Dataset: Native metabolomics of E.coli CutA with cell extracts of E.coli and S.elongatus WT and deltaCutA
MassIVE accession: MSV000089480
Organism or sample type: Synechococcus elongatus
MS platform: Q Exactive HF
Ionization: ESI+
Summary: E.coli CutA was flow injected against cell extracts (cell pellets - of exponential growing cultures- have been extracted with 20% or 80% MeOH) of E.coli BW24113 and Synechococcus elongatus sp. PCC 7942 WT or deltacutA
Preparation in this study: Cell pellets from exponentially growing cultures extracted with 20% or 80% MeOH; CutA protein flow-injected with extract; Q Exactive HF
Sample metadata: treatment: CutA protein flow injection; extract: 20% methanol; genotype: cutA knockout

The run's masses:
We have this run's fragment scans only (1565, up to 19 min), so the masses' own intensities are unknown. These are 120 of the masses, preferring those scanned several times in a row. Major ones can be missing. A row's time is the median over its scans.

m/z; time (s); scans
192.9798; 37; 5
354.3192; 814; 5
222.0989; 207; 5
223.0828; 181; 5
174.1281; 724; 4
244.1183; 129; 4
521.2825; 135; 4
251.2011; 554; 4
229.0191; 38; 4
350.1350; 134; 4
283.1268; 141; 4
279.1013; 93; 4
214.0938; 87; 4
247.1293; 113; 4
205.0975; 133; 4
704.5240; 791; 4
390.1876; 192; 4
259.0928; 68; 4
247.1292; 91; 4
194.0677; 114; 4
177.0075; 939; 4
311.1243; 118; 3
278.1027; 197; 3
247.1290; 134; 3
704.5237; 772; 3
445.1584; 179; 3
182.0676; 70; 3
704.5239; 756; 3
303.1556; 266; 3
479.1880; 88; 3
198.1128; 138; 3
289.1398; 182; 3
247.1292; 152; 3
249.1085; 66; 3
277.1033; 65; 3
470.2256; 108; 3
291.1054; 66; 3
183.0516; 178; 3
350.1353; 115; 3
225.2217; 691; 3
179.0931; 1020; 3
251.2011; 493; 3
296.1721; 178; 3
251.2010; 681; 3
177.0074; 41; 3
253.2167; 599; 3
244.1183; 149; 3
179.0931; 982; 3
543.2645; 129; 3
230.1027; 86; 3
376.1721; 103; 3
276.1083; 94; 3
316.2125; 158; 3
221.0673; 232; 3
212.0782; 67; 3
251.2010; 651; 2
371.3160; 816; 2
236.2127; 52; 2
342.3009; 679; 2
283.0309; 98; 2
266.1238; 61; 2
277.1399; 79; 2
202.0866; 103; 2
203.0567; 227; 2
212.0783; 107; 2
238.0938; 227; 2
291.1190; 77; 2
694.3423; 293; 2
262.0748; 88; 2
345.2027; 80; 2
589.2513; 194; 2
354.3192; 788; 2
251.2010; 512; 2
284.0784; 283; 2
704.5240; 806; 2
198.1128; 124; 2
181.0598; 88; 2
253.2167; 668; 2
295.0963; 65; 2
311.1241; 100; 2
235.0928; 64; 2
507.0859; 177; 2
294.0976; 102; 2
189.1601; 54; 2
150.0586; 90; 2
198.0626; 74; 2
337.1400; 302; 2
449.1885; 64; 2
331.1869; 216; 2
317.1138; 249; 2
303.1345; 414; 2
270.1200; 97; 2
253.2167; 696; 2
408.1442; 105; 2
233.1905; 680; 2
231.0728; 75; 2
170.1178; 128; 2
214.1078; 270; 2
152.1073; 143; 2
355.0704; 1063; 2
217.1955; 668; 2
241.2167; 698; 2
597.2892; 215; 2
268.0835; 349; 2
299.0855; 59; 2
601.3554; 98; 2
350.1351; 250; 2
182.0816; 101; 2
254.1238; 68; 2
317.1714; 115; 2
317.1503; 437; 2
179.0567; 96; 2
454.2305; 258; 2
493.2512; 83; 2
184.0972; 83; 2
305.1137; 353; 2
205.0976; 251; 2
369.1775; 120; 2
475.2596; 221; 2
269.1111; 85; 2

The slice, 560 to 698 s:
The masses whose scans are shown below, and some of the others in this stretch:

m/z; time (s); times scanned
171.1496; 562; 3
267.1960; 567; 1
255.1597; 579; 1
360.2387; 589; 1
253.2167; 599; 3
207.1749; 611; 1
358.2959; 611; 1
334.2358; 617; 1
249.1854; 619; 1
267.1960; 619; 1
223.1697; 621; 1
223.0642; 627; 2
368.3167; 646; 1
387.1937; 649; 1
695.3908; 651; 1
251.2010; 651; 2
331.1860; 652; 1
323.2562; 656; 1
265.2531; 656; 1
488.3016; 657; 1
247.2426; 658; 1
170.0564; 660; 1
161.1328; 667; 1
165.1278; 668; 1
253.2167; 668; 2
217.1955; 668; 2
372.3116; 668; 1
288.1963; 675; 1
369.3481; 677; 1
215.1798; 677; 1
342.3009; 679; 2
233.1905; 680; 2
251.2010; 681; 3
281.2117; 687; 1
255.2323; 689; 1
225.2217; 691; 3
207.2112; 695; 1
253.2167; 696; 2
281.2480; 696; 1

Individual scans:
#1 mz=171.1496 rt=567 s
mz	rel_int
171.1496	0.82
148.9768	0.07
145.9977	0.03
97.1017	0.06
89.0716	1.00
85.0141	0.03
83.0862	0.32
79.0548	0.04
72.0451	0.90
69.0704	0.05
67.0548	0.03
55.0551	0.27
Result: C9H19N2O+; most likely C9H18N2O as [M+H]+. No structure assigned. (p = 0.90).
Peaks:
  55.0551 C4H7+ (loss of C5H12N2O)
  69.0704 C5H9+ (loss of C4H10N2O)
  72.0451 C3H6NO+ (loss of C6H13N)
  83.0862 C6H11+ (loss of C3H8N2O)
  89.0716 C3H9N2O+ (loss of C6H10)
  97.1017 C7H13+ (loss of C2H6N2O)
  171.1496 precursor
Possible structures for C9H18N2O [M+H]+ (probability):
  3-Cyclohexyl-1,1-dimethylurea, CN(C)C(=O)NC1CCCCC1 0.28
  something else 0.72

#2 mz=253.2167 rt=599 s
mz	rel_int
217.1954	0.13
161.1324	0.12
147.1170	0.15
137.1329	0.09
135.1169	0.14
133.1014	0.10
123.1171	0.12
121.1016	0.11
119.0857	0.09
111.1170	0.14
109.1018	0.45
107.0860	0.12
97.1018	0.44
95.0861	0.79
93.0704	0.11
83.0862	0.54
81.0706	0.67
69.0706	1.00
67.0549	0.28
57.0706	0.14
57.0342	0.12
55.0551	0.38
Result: Ion formula C16H29O2+; adduct and structure open. (p = 1.00). Likely class: Fatty Acyls.
Peaks:
  55.0551 C4H7+ (loss of C12H22O2)
  57.0342 C3H5O+ (loss of C13H24O)
  57.0706 C4H9+ (loss of C12H20O2)
  67.0549 C5H7+ (loss of C11H22O2)
  69.0706 C5H9+ (loss of C11H20O2)
  81.0706 C6H9+ (loss of C10H20O2)
  83.0862 C6H11+ (loss of C10H18O2)
  93.0704 C7H9+ (loss of C9H20O2)
  95.0861 C7H11+ (loss of C9H18O2)
  97.1018 C7H13+ (loss of C9H16O2)
  107.0860 C8H11+ (loss of C8H18O2)
  109.1018 C8H13+ (loss of C8H16O2)
  111.1170 C8H15+ (loss of C8H14O2)
  119.0857 C9H11+
  121.1016 C9H13+ (loss of C7H16O2)
  123.1171 C9H15+ (loss of C7H14O2)
  133.1014 C10H13+
  135.1169 C10H15+ (loss of C6H14O2)
  137.1329 C10H17+ (loss of C6H12O2)
  217.1954 C16H25+ (loss of 2 H2O)

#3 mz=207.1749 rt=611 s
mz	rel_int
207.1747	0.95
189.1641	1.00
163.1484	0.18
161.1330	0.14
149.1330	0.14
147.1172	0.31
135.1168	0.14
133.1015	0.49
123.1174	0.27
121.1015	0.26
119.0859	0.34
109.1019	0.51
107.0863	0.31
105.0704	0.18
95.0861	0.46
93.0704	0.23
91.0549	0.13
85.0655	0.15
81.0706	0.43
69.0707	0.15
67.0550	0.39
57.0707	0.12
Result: Ion formula C14H23O+; adduct and structure open. (p = 1.00).
Peaks:
  57.0707 C4H9+ (loss of C10H14O)
  67.0550 C5H7+ (loss of C9H16O)
  69.0707 C5H9+ (loss of C9H14O)
  81.0706 C6H9+ (loss of C8H14O)
  85.0655 C5H9O+ (loss of C9H14)
  91.0549 C7H7+ (loss of C7H16O)
  93.0704 C7H9+ (loss of C7H14O)
  95.0861 C7H11+ (loss of C7H12O)
  105.0704 C8H9+ (loss of C6H14O)
  107.0863 C8H11+ (loss of C6H12O)
  109.1019 C8H13+ (loss of C6H10O)
  119.0859 C9H11+ (loss of C5H12O)
  121.1015 C9H13+ (loss of C5H10O)
  123.1174 C9H15+ (loss of C5H8O)
  133.1015 C10H13+ (loss of C4H10O)
  135.1168 C10H15+ (loss of C4H8O)
  147.1172 C11H15+ (loss of C3H8O)
  149.1330 C11H17+ (loss of C3H6O)
  161.1330 C12H17+ (loss of C2H6O)
  163.1484 C12H19+ (loss of C2H4O)
  189.1641 C14H21+ (loss of H2O)
  207.1747 precursor

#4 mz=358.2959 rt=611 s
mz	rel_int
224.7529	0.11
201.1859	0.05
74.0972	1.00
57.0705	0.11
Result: Ion formula C20H40NO4+; adduct and structure open. (p = 0.91).
Peaks:
  57.0705 C4H9+
  74.0972 C4H12N+
  201.1859 C12H25O2+ (loss of C8H15NO2)

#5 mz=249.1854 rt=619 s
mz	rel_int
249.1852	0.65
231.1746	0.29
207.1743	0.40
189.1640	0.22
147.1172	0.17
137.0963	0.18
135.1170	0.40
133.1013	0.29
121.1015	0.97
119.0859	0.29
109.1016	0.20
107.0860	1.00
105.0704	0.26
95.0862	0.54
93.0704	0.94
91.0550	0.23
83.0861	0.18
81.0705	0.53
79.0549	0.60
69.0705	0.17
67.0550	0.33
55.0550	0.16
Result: Ion formula C16H25O2+; adduct and structure open. (p = 1.00).
Peaks:
  55.0550 C4H7+ (loss of C12H18O2)
  67.0550 C5H7+ (loss of C11H18O2)
  69.0705 C5H9+ (loss of C11H16O2)
  79.0549 C6H7+ (loss of C10H18O2)
  81.0705 C6H9+ (loss of C10H16O2)
  83.0861 C6H11+ (loss of C10H14O2)
  91.0550 C7H7+ (loss of C9H18O2)
  93.0704 C7H9+ (loss of C9H16O2)
  95.0862 C7H11+ (loss of C9H14O2)
  105.0704 C8H9+ (loss of C8H16O2)
  107.0860 C8H11+ (loss of C8H14O2)
  109.1016 C8H13+ (loss of C8H12O2)
  119.0859 C9H11+ (loss of C7H14O2)
  121.1015 C9H13+ (loss of C7H12O2)
  133.1013 C10H13+ (loss of C6H12O2)
  135.1170 C10H15+ (loss of C6H10O2)
  137.0963 C9H13O+ (loss of C7H12O)
  147.1172 C11H15+ (loss of C5H10O2)
  189.1640 C14H21+ (loss of C2H4O2)
  207.1743 C14H23O+ (loss of C2H2O)
  231.1746 C16H23O+ (loss of H2O)
  249.1852 precursor

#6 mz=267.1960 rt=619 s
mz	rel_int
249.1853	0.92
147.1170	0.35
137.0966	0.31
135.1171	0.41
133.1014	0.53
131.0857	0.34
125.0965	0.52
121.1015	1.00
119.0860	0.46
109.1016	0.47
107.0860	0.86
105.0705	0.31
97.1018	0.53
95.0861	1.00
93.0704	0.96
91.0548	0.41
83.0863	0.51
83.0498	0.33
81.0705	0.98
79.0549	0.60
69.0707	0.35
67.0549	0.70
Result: Ion formula C16H27O3+; adduct and structure open. (p = 0.99).
Peaks:
  67.0549 C5H7+
  69.0707 C5H9+ (loss of C11H18O3)
  79.0549 C6H7+ (loss of C10H20O3)
  81.0705 C6H9+ (loss of C10H18O3)
  83.0498 C5H7O+ (loss of C11H20O2)
  83.0863 C6H11+ (loss of C10H16O3)
  91.0548 C7H7+ (loss of C9H20O3)
  93.0704 C7H9+ (loss of C9H18O3)
  95.0861 C7H11+ (loss of C9H16O3)
  97.1018 C7H13+ (loss of C9H14O3)
  105.0705 C8H9+ (loss of C8H18O3)
  107.0860 C8H11+ (loss of C8H16O3)
  109.1016 C8H13+ (loss of C8H14O3)
  119.0860 C9H11+ (loss of C7H16O3)
  121.1015 C9H13+ (loss of C7H14O3)
  125.0965 C8H13O+ (loss of C8H14O2)
  131.0857 C10H11+
  133.1014 C10H13+ (loss of C6H14O3)
  135.1171 C10H15+ (loss of C6H12O3)
  137.0966 C9H13O+ (loss of C7H14O2)
  147.1170 C11H15+ (loss of C5H12O3)
  249.1853 C16H25O2+ (loss of H2O)

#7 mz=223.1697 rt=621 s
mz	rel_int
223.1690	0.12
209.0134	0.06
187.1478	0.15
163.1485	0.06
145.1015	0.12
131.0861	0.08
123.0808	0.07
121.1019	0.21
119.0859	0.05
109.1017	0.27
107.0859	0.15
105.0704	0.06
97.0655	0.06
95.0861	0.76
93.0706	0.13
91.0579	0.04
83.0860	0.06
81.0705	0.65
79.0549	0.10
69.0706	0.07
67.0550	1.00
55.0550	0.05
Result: Ion formula C14H23O2+; adduct and structure open. (p = 1.00).
Peaks:
  55.0550 C4H7+ (loss of C10H16O2)
  67.0550 C5H7+ (loss of C9H16O2)
  69.0706 C5H9+ (loss of C9H14O2)
  79.0549 C6H7+ (loss of C8H16O2)
  81.0705 C6H9+ (loss of C8H14O2)
  83.0860 C6H11+ (loss of C8H12O2)
  93.0706 C7H9+ (loss of C7H14O2)
  95.0861 C7H11+ (loss of C7H12O2)
  97.0655 C6H9O+ (loss of C8H14O)
  105.0704 C8H9+ (loss of C6H14O2)
  107.0859 C8H11+ (loss of C6H12O2)
  109.1017 C8H13+ (loss of C6H10O2)
  119.0859 C9H11+ (loss of C5H12O2)
  121.1019 C9H13+ (loss of C5H10O2)
  123.0808 C8H11O+ (loss of C6H12O)
  145.1015 C11H13+
  163.1485 C12H19+ (loss of C2H4O2)
  187.1478 C14H19+ (loss of 2 H2O)
  223.1690 precursor

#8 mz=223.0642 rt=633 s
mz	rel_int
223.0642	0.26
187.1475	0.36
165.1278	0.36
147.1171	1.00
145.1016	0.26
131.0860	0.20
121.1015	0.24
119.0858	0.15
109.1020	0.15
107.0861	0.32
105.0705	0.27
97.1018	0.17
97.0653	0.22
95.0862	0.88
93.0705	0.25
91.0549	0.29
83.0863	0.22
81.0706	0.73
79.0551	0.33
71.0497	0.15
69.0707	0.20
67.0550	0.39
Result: Fragments with one fitting formula: 131.0860 C10H11+, 119.0858 C9H11+, 107.0861 C8H11+, 105.0705 C8H9+, 97.1018 C7H13+, 97.0653 C6H9O+, 95.0862 C7H11+, 93.0705 C7H9+, 71.0497 C4H7O+.

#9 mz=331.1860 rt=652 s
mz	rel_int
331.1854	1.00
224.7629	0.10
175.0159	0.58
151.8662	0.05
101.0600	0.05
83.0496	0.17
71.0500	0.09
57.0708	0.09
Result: Fragments with one fitting formula: 101.0600 C5H9O2+, 83.0496 C5H7O+.

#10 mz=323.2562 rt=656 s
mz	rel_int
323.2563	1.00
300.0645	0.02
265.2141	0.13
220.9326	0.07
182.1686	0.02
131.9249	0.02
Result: Ion formula probably C18H36NaO3+. (p = 0.52).
Peaks:
  265.2141 C15H30NaO2+ (loss of C3H6O)
  323.2563 precursor

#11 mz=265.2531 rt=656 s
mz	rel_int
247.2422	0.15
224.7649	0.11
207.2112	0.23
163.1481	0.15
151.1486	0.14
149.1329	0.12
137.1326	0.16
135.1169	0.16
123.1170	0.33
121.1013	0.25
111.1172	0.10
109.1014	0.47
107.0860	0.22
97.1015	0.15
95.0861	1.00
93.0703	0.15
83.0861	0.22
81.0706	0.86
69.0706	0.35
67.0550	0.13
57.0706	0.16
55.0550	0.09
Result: C18H33O+; most likely C18H34O2 as [M+H-H2O]+. No structure assigned. (p = 0.92). Likely class: Fatty Acyls.
Peaks:
  55.0550 C4H7+
  57.0706 C4H9+
  67.0550 C5H7+ (loss of C13H26O)
  69.0706 C5H9+ (loss of C13H24O)
  81.0706 C6H9+ (loss of C12H24O)
  83.0861 C6H11+ (loss of C12H22O)
  93.0703 C7H9+ (loss of C11H24O)
  95.0861 C7H11+ (loss of C11H22O)
  97.1015 C7H13+ (loss of C11H20O)
  107.0860 C8H11+ (loss of C10H22O)
  109.1014 C8H13+ (loss of C10H20O)
  111.1172 C8H15+ (loss of C10H18O)
  121.1013 C9H13+ (loss of C9H20O)
  123.1170 C9H15+ (loss of C9H18O)
  135.1169 C10H15+ (loss of C8H18O)
  137.1326 C10H17+ (loss of C8H16O)
  149.1329 C11H17+ (loss of C7H16O)
  151.1486 C11H19+ (loss of C7H14O)
  163.1481 C12H19+ (loss of C6H14O)
  207.2112 C15H27+ (loss of C3H6O)
  247.2422 C18H31+ (loss of H2O)

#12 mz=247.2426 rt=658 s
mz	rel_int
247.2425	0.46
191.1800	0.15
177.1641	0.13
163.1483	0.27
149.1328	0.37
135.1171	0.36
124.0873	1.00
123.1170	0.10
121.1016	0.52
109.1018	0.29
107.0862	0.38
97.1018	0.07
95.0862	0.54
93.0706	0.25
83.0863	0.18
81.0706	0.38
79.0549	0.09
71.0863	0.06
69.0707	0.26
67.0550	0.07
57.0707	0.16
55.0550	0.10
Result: Elutes with scan 11, and together they fit one molecule, C18H34O2, as [M+H-H2O]+ there and [M+H-2H2O]+ here. So this ion is probably C18H31+.
Peaks:
  55.0550 C4H7+ (loss of C14H24)
  57.0707 C4H9+ (loss of C14H22)
  67.0550 C5H7+ (loss of C13H24)
  69.0707 C5H9+ (loss of C13H22)
  71.0863 C5H11+ (loss of C13H20)
  79.0549 C6H7+ (loss of C12H24)
  81.0706 C6H9+ (loss of C12H22)
  83.0863 C6H11+ (loss of C12H20)
  93.0706 C7H9+ (loss of C11H22)
  95.0862 C7H11+ (loss of C11H20)
  97.1018 C7H13+ (loss of C11H18)
  107.0862 C8H11+ (loss of C10H20)
  109.1018 C8H13+ (loss of C10H18)
  121.1016 C9H13+ (loss of C9H18)
  123.1170 C9H15+ (loss of C9H16)
  135.1171 C10H15+ (loss of C8H16)
  149.1328 C11H17+ (loss of C7H14)
  163.1483 C12H19+ (loss of C6H12)
  177.1641 C13H21+ (loss of C5H10)
  191.1800 C14H23+ (loss of C4H8)
  247.2425 precursor
Possible structures (probability):
  octadeca-7,9,12-trien-6-ol, CCCCCC=CCC=CC=CC(O)CCCCC as [M+H-H2O]+ 0.16
  octadeca-9,12,15-trien-8-ol, CCC=CCC=CCC=CC(O)CCCCCCC as [M+H-H2O]+ 0.08
  octadeca-3,6,9,12-tetraene, CCC=CCC=CCC=CCC=CCCCCC as [M+H]+ 0.06
  something else 0.70

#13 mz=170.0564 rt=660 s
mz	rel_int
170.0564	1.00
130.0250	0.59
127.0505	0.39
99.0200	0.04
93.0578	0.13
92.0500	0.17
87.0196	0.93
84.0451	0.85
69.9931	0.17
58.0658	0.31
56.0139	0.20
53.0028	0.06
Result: C6H8N3O3+; most likely C6H7N3O3 as [M+H]+. No structure assigned. (p = 0.86).
Peaks:
  53.0028 C3HO+ (loss of C3H7N3O2)
  56.0139 C2H2NO+ (loss of C4H6N2O2)
  58.0658 C3H8N+ (loss of C3N2O3)
  69.9931 C2NO2+ (loss of C4H8N2O)
  84.0451 C4H6NO+ (loss of C2H2N2O2)
  87.0196 C2H3N2O2+ (loss of C4H5NO)
  127.0505 C5H7N2O2+ (loss of HNCO)
  130.0250 C3H4N3O3+ (loss of C3H4)
  170.0564 precursor
Possible structures for C6H7N3O3 [M+H]+ (probability):
  6-prop-2-enoxy-1H-1,3,5-triazine-2,4-dione, C=CCOc1nc(=O)[nH]c(=O)[nH]1 0.12
  1-prop-2-enyl-1,3,5-triazinane-2,4,6-trione, C=CCn1c(=O)[nH]c(=O)[nH]c1=O 0.12
  something else 0.76

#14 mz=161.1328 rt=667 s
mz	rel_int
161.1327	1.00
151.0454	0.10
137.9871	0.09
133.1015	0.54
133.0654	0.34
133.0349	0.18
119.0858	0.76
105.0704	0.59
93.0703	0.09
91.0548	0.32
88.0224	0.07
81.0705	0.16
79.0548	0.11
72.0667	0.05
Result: Ion formula C12H17+; adduct and structure open. (p = 1.00).
Peaks:
  79.0548 C6H7+ (loss of C6H10)
  81.0705 C6H9+ (loss of C6H8)
  91.0548 C7H7+ (loss of C5H10)
  93.0703 C7H9+ (loss of C5H8)
  105.0704 C8H9+ (loss of C4H8)
  119.0858 C9H11+ (loss of C3H6)
  133.1015 C10H13+ (loss of C2H4)
  161.1327 precursor
Possible structures for C12H18O [M+H-H2O]+ (probability):
  1-ethenyl-2-methyl-5-prop-1-en-2-ylcyclohex-2-en-1-ol, C=CC1(O)CC(C(=C)C)CC=C1C 0.06
  CC1(C)C2CC=C(C3(O)CC3)C1C2 0.06
  3-(6,6-dimethyl-2-bicyclo[3.1.1]hept-2-enyl)prop-2-en-1-ol, CC1(C)C2CC=C(C=CCO)C1C2 0.04
  4,7-dimethyl-2,3,4,4a,5,6-hexahydronaphthalen-2-ol, CC1=CC2=CC(O)CC(C)C2CC1 0.03
  something else 0.81

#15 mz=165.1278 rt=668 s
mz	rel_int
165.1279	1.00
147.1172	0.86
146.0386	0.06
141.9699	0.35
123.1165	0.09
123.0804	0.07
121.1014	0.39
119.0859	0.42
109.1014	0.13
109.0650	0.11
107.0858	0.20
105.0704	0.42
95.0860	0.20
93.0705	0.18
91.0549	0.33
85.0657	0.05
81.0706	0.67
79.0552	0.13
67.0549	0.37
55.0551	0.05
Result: C11H17O+; most likely C11H16O as [M+H]+. No structure assigned. (p = 0.81). Likely class: Organooxygen compounds.
Peaks:
  55.0551 C4H7+ (loss of C7H10O)
  67.0549 C5H7+ (loss of C6H10O)
  79.0552 C6H7+ (loss of C5H10O)
  81.0706 C6H9+ (loss of C5H8O)
  85.0657 C5H9O+ (loss of C6H8)
  91.0549 C7H7+ (loss of C4H10O)
  93.0705 C7H9+ (loss of C4H8O)
  95.0860 C7H11+ (loss of C4H6O)
  105.0704 C8H9+ (loss of C3H8O)
  107.0858 C8H11+ (loss of C3H6O)
  109.0650 C7H9O+ (loss of C4H8)
  109.1014 C8H13+ (loss of C3H4O)
  119.0859 C9H11+ (loss of C2H6O)
  121.1014 C9H13+ (loss of C2H4O)
  123.0804 C8H11O+ (loss of C3H6)
  123.1165 C9H15+ (loss of C2H2O)
  147.1172 C11H15+ (loss of H2O)
  165.1279 precursor
Possible structures for C11H16O [M+H]+ (probability):
  bicyclo[5.3.1]undec-7-en-2-one, O=C1CCCCC2=CCCC1C2 0.10
  something else 0.90

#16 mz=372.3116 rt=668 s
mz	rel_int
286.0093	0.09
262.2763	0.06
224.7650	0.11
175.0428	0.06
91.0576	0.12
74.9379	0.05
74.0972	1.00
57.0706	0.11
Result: Ion formula C21H42NO4+; adduct and structure open. (p = 0.99).
Peaks:
  57.0706 C4H9+
  74.0972 C4H12N+

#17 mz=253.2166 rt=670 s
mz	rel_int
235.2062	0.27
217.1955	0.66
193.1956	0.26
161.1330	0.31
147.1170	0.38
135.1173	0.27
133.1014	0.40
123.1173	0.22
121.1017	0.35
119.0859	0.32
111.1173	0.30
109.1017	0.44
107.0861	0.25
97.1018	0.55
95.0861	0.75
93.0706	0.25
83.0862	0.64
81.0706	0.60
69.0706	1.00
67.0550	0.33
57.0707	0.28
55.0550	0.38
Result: Ion formula C16H29O2+; adduct and structure open. (p = 1.00). Likely class: Fatty Acyls.
Peaks:
  55.0550 C4H7+ (loss of C12H22O2)
  57.0707 C4H9+ (loss of C12H20O2)
  67.0550 C5H7+ (loss of C11H22O2)
  69.0706 C5H9+ (loss of C11H20O2)
  81.0706 C6H9+ (loss of C10H20O2)
  83.0862 C6H11+ (loss of C10H18O2)
  93.0706 C7H9+ (loss of C9H20O2)
  95.0861 C7H11+ (loss of C9H18O2)
  97.1018 C7H13+ (loss of C9H16O2)
  107.0861 C8H11+ (loss of C8H18O2)
  109.1017 C8H13+ (loss of C8H16O2)
  111.1173 C8H15+ (loss of C8H14O2)
  119.0859 C9H11+
  121.1017 C9H13+ (loss of C7H16O2)
  123.1173 C9H15+ (loss of C7H14O2)
  133.1014 C10H13+
  135.1173 C10H15+ (loss of C6H14O2)
  193.1956 C14H25+ (loss of C2H4O2)
  217.1955 C16H25+ (loss of 2 H2O)
  235.2062 C16H27O+ (loss of H2O)

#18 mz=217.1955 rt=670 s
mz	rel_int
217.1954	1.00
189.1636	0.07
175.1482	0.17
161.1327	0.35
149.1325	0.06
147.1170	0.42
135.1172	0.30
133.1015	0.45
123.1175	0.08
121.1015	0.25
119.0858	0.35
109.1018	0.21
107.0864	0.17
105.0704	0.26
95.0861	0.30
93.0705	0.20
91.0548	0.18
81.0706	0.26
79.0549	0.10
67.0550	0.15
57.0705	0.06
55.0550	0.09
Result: Ion formula C16H25+; adduct and structure open. (p = 1.00).
Peaks:
  55.0550 C4H7+ (loss of C12H18)
  57.0705 C4H9+ (loss of C12H16)
  67.0550 C5H7+ (loss of C11H18)
  79.0549 C6H7+ (loss of C10H18)
  81.0706 C6H9+ (loss of C10H16)
  91.0548 C7H7+ (loss of C9H18)
  93.0705 C7H9+ (loss of C9H16)
  95.0861 C7H11+ (loss of C9H14)
  105.0704 C8H9+ (loss of C8H16)
  107.0864 C8H11+ (loss of C8H14)
  109.1018 C8H13+ (loss of C8H12)
  119.0858 C9H11+ (loss of C7H14)
  121.1015 C9H13+ (loss of C7H12)
  123.1175 C9H15+ (loss of C7H10)
  133.1015 C10H13+ (loss of C6H12)
  135.1172 C10H15+ (loss of C6H10)
  147.1170 C11H15+ (loss of C5H10)
  149.1325 C11H17+ (loss of C5H8)
  161.1327 C12H17+ (loss of C4H8)
  175.1482 C13H19+ (loss of C3H6)
  189.1636 C14H21+ (loss of C2H4)
  217.1954 precursor

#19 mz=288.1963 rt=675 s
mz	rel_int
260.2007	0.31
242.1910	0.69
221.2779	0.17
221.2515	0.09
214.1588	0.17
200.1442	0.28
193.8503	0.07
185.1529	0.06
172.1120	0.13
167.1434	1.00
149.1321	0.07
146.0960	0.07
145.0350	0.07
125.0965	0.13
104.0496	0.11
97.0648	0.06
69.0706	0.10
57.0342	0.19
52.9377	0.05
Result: Ion formula C18H26NO2+; adduct and structure open. (p = 0.99).
Peaks:
  57.0342 C3H5O+
  69.0706 C5H9+
  97.0648 C6H9O+ (loss of C12H17NO)
  104.0496 C7H6N+ (loss of C11H20O2)
  125.0965 C8H13O+ (loss of C10H13NO)
  146.0960 C10H12N+ (loss of C8H14O2)
  149.1321 C11H17+ (loss of C7H9NO2)
  167.1434 C11H19O+ (loss of C7H7NO)
  172.1120 C12H14N+ (loss of C6H12O2)
  200.1442 C14H18N+ (loss of C4H8O2)
  214.1588 C15H20N+ (loss of C3H6O2)
  242.1910 C17H24N+ (loss of CH2O2)
  260.2007 C17H26NO+ (loss of CO)

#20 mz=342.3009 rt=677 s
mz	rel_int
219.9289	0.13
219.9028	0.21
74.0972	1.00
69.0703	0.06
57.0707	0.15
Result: Ion formula C20H40NO3+; adduct and structure open. (p = 1.00).
Peaks:
  57.0707 C4H9+
  69.0703 C5H9+
  74.0972 C4H12N+
Possible structures for C20H39NO3 [M+H]+ (probability):
  16-(butylamino)-16-oxohexadecanoic acid, CCCCNC(=O)CCCCCCCCCCCCCCC(=O)O 0.12
  something else 0.88

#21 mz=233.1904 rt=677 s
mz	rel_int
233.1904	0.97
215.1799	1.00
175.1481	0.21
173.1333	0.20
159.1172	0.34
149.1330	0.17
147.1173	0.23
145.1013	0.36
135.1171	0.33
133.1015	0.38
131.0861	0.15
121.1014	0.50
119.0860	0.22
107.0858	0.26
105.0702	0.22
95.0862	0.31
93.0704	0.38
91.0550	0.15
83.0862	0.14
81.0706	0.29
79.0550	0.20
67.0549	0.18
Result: Ion formula C16H25O+; adduct and structure open. (p = 1.00).
Peaks:
  67.0549 C5H7+ (loss of C11H18O)
  79.0550 C6H7+ (loss of C10H18O)
  81.0706 C6H9+ (loss of C10H16O)
  83.0862 C6H11+ (loss of C10H14O)
  91.0550 C7H7+ (loss of C9H18O)
  93.0704 C7H9+ (loss of C9H16O)
  95.0862 C7H11+ (loss of C9H14O)
  105.0702 C8H9+ (loss of C8H16O)
  107.0858 C8H11+ (loss of C8H14O)
  119.0860 C9H11+ (loss of C7H14O)
  121.1014 C9H13+ (loss of C7H12O)
  131.0861 C10H11+ (loss of C6H14O)
  133.1015 C10H13+ (loss of C6H12O)
  135.1171 C10H15+ (loss of C6H10O)
  145.1013 C11H13+ (loss of C5H12O)
  147.1173 C11H15+ (loss of C5H10O)
  149.1330 C11H17+ (loss of C5H8O)
  159.1172 C12H15+ (loss of C4H10O)
  173.1333 C13H17+ (loss of C3H8O)
  175.1481 C13H19+ (loss of C3H6O)
  215.1799 C16H23+ (loss of H2O)
  233.1904 precursor

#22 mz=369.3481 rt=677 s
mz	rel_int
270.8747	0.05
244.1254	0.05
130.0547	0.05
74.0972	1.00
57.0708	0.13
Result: Ion formula C22H45N2O2+; adduct and structure open. (p = 0.94).
Peaks:
  57.0708 C4H9+
  74.0972 C4H12N+

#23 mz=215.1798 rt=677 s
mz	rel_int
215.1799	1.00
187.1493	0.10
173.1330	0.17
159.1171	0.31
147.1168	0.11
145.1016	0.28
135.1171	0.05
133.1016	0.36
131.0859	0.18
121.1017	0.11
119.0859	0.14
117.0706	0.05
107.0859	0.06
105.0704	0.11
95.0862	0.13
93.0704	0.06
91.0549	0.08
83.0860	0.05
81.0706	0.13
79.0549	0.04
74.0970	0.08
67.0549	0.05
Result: Ion formula C16H23+; adduct and structure open. (p = 1.00).
Peaks:
  67.0549 C5H7+ (loss of C11H16)
  79.0549 C6H7+ (loss of C10H16)
  81.0706 C6H9+ (loss of C10H14)
  83.0860 C6H11+ (loss of C10H12)
  91.0549 C7H7+ (loss of C9H16)
  93.0704 C7H9+ (loss of C9H14)
  95.0862 C7H11+ (loss of C9H12)
  105.0704 C8H9+ (loss of C8H14)
  107.0859 C8H11+ (loss of C8H12)
  117.0706 C9H9+ (loss of C7H14)
  119.0859 C9H11+ (loss of C7H12)
  121.1017 C9H13+ (loss of C7H10)
  131.0859 C10H11+ (loss of C6H12)
  133.1016 C10H13+ (loss of C6H10)
  135.1171 C10H15+ (loss of C6H8)
  145.1016 C11H13+ (loss of C5H10)
  147.1168 C11H15+ (loss of C5H8)
  159.1171 C12H15+ (loss of C4H8)
  173.1330 C13H17+ (loss of C3H6)
  187.1493 C14H19+ (loss of C2H4)
  215.1799 precursor

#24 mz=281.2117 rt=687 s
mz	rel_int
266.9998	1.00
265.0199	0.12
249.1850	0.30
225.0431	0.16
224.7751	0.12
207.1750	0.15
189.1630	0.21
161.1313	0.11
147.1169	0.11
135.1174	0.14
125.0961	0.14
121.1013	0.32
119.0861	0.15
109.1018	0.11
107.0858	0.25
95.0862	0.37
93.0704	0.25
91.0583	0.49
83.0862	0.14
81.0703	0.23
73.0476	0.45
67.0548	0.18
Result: Ion formula probably C17H29O3+. (p = 0.58).
Peaks:
  67.0548 C5H7+
  81.0703 C6H9+
  83.0862 C6H11+ (loss of C11H18O3)
  93.0704 C7H9+ (loss of C10H20O3)
  95.0862 C7H11+ (loss of C10H18O3)
  107.0858 C8H11+ (loss of C9H18O3)
  109.1018 C8H13+ (loss of C9H16O3)
  119.0861 C9H11+ (loss of C8H18O3)
  121.1013 C9H13+ (loss of C8H16O3)
  125.0961 C8H13O+ (loss of C9H16O2)
  135.1174 C10H15+ (loss of C7H14O3)
  147.1169 C11H15+ (loss of C6H14O3)
  207.1750 C14H23O+ (loss of C3H6O2)
  249.1850 C16H25O2+ (loss of CH4O)

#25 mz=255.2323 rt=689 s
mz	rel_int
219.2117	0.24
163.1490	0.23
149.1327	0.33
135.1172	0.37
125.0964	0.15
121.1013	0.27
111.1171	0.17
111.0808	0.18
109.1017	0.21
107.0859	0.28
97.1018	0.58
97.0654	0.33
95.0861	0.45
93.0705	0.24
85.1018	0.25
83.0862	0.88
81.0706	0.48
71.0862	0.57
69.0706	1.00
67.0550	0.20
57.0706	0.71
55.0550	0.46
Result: Ion formula C16H31O2+; adduct and structure open. (p = 1.00). Likely class: Fatty Acyls.
Peaks:
  55.0550 C4H7+
  57.0706 C4H9+ (loss of C12H22O2)
  67.0550 C5H7+ (loss of C11H24O2)
  69.0706 C5H9+ (loss of C11H22O2)
  71.0862 C5H11+ (loss of C11H20O2)
  81.0706 C6H9+ (loss of C10H22O2)
  83.0862 C6H11+ (loss of C10H20O2)
  85.1018 C6H13+ (loss of C10H18O2)
  93.0705 C7H9+
  95.0861 C7H11+ (loss of C9H20O2)
  97.0654 C6H9O+ (loss of C10H22O)
  97.1018 C7H13+ (loss of C9H18O2)
  107.0859 C8H11+
  109.1017 C8H13+ (loss of C8H18O2)
  111.0808 C7H11O+ (loss of C9H20O)
  111.1171 C8H15+ (loss of C8H16O2)
  121.1013 C9H13+
  125.0964 C8H13O+ (loss of C8H18O)
  135.1172 C10H15+
  219.2117 C16H27+ (loss of 2 H2O)

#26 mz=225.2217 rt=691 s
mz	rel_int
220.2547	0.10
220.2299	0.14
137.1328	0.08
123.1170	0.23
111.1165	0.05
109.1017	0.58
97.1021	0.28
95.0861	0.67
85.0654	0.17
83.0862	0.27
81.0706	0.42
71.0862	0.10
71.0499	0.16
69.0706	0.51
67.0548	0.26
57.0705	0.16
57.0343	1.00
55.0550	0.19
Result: Ion formula C15H29O+; adduct and structure open. (p = 1.00).
Peaks:
  55.0550 C4H7+ (loss of C11H22O)
  57.0343 C3H5O+ (loss of C12H24)
  57.0705 C4H9+ (loss of C11H20O)
  67.0548 C5H7+ (loss of C10H22O)
  69.0706 C5H9+ (loss of C10H20O)
  71.0499 C4H7O+ (loss of C11H22)
  71.0862 C5H11+ (loss of C10H18O)
  81.0706 C6H9+ (loss of C9H20O)
  83.0862 C6H11+ (loss of C9H18O)
  85.0654 C5H9O+ (loss of C10H20)
  95.0861 C7H11+ (loss of C8H18O)
  97.1021 C7H13+ (loss of C8H16O)
  109.1017 C8H13+ (loss of C7H16O)
  111.1165 C8H15+ (loss of C7H14O)
  123.1170 C9H15+ (loss of C6H14O)
  137.1328 C10H17+ (loss of C5H12O)
Possible structures (probability):
  Cyclopentadecanone, O=C1CCCCCCCCCCCCCC1 as [M+H]+ 0.11
  15-hydroxypentadecan-2-one, CC(=O)CCCCCCCCCCCCCO as [M+H-H2O]+ 0.08
  13-hydroxypentadecan-2-one, CCC(O)CCCCCCCCCCC(C)=O as [M+H-H2O]+ 0.05
  something else 0.76

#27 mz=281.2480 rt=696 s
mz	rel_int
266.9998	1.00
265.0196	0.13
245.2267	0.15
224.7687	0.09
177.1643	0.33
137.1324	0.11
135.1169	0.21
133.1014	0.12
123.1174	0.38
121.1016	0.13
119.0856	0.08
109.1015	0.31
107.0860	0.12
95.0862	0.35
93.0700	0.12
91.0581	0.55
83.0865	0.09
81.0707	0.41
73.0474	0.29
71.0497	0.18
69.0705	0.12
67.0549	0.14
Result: Ion formula C18H33O2+; adduct and structure open. (p = 1.00).
Peaks:
  67.0549 C5H7+
  69.0705 C5H9+
  71.0497 C4H7O+
  81.0707 C6H9+
  83.0865 C6H11+ (loss of C12H22O2)
  93.0700 C7H9+ (loss of C11H24O2)
  95.0862 C7H11+ (loss of C11H22O2)
  107.0860 C8H11+ (loss of C10H22O2)
  109.1015 C8H13+ (loss of C10H20O2)
  119.0856 C9H11+
  121.1016 C9H13+ (loss of C9H20O2)
  123.1174 C9H15+ (loss of C9H18O2)
  133.1014 C10H13+
  135.1169 C10H15+ (loss of C8H18O2)
  137.1324 C10H17+ (loss of C8H16O2)
  177.1643 C13H21+ (loss of C5H12O2)
  245.2267 C18H29+ (loss of 2 H2O)

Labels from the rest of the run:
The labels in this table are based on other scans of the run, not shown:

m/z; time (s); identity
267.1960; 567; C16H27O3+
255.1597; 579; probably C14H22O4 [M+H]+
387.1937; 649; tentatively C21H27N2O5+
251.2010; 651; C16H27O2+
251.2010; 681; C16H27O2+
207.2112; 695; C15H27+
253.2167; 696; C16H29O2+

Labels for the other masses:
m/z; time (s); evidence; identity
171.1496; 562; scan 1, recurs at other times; probably C9H18N2O [M+H]+ (perhaps background, or a peak's tail)
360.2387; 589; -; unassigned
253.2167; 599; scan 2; C16H29O2+
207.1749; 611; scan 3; C14H23O+
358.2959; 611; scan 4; C20H40NO4+
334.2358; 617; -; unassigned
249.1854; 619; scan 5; C16H25O2+
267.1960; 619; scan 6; C16H27O3+
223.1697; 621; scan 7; C14H23O2+
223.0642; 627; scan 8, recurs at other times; unassigned (perhaps background, or a peak's tail)
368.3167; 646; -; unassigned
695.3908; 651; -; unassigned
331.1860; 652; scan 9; unassigned
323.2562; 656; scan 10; tentatively C18H36NaO3+
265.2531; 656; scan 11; probably C18H34O2 [M+H-H2O]+
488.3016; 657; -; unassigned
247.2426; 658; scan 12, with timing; probably [M+H-2H2O]+ of the molecule that gives 265.2531 (C18H34O2)
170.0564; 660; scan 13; probably C6H7N3O3 [M+H]+
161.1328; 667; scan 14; C12H17+
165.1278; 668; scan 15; probably C11H16O [M+H]+
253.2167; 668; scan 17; C16H29O2+
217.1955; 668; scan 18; C16H25+
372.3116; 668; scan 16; C21H42NO4+
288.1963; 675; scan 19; C18H26NO2+
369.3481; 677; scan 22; C22H45N2O2+
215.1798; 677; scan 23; C16H23+
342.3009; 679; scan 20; C20H40NO3+
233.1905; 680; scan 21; C16H25O+
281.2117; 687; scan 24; tentatively C17H29O3+
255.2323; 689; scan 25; C16H31O2+
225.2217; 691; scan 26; C15H29O+
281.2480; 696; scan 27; C18H33O2+

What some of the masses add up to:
- At 656 s, 2 masses probably come from one molecule, C18H34O2: 265.2531 [M+H-H2O]+ and 247.2426 [M+H-2H2O]+.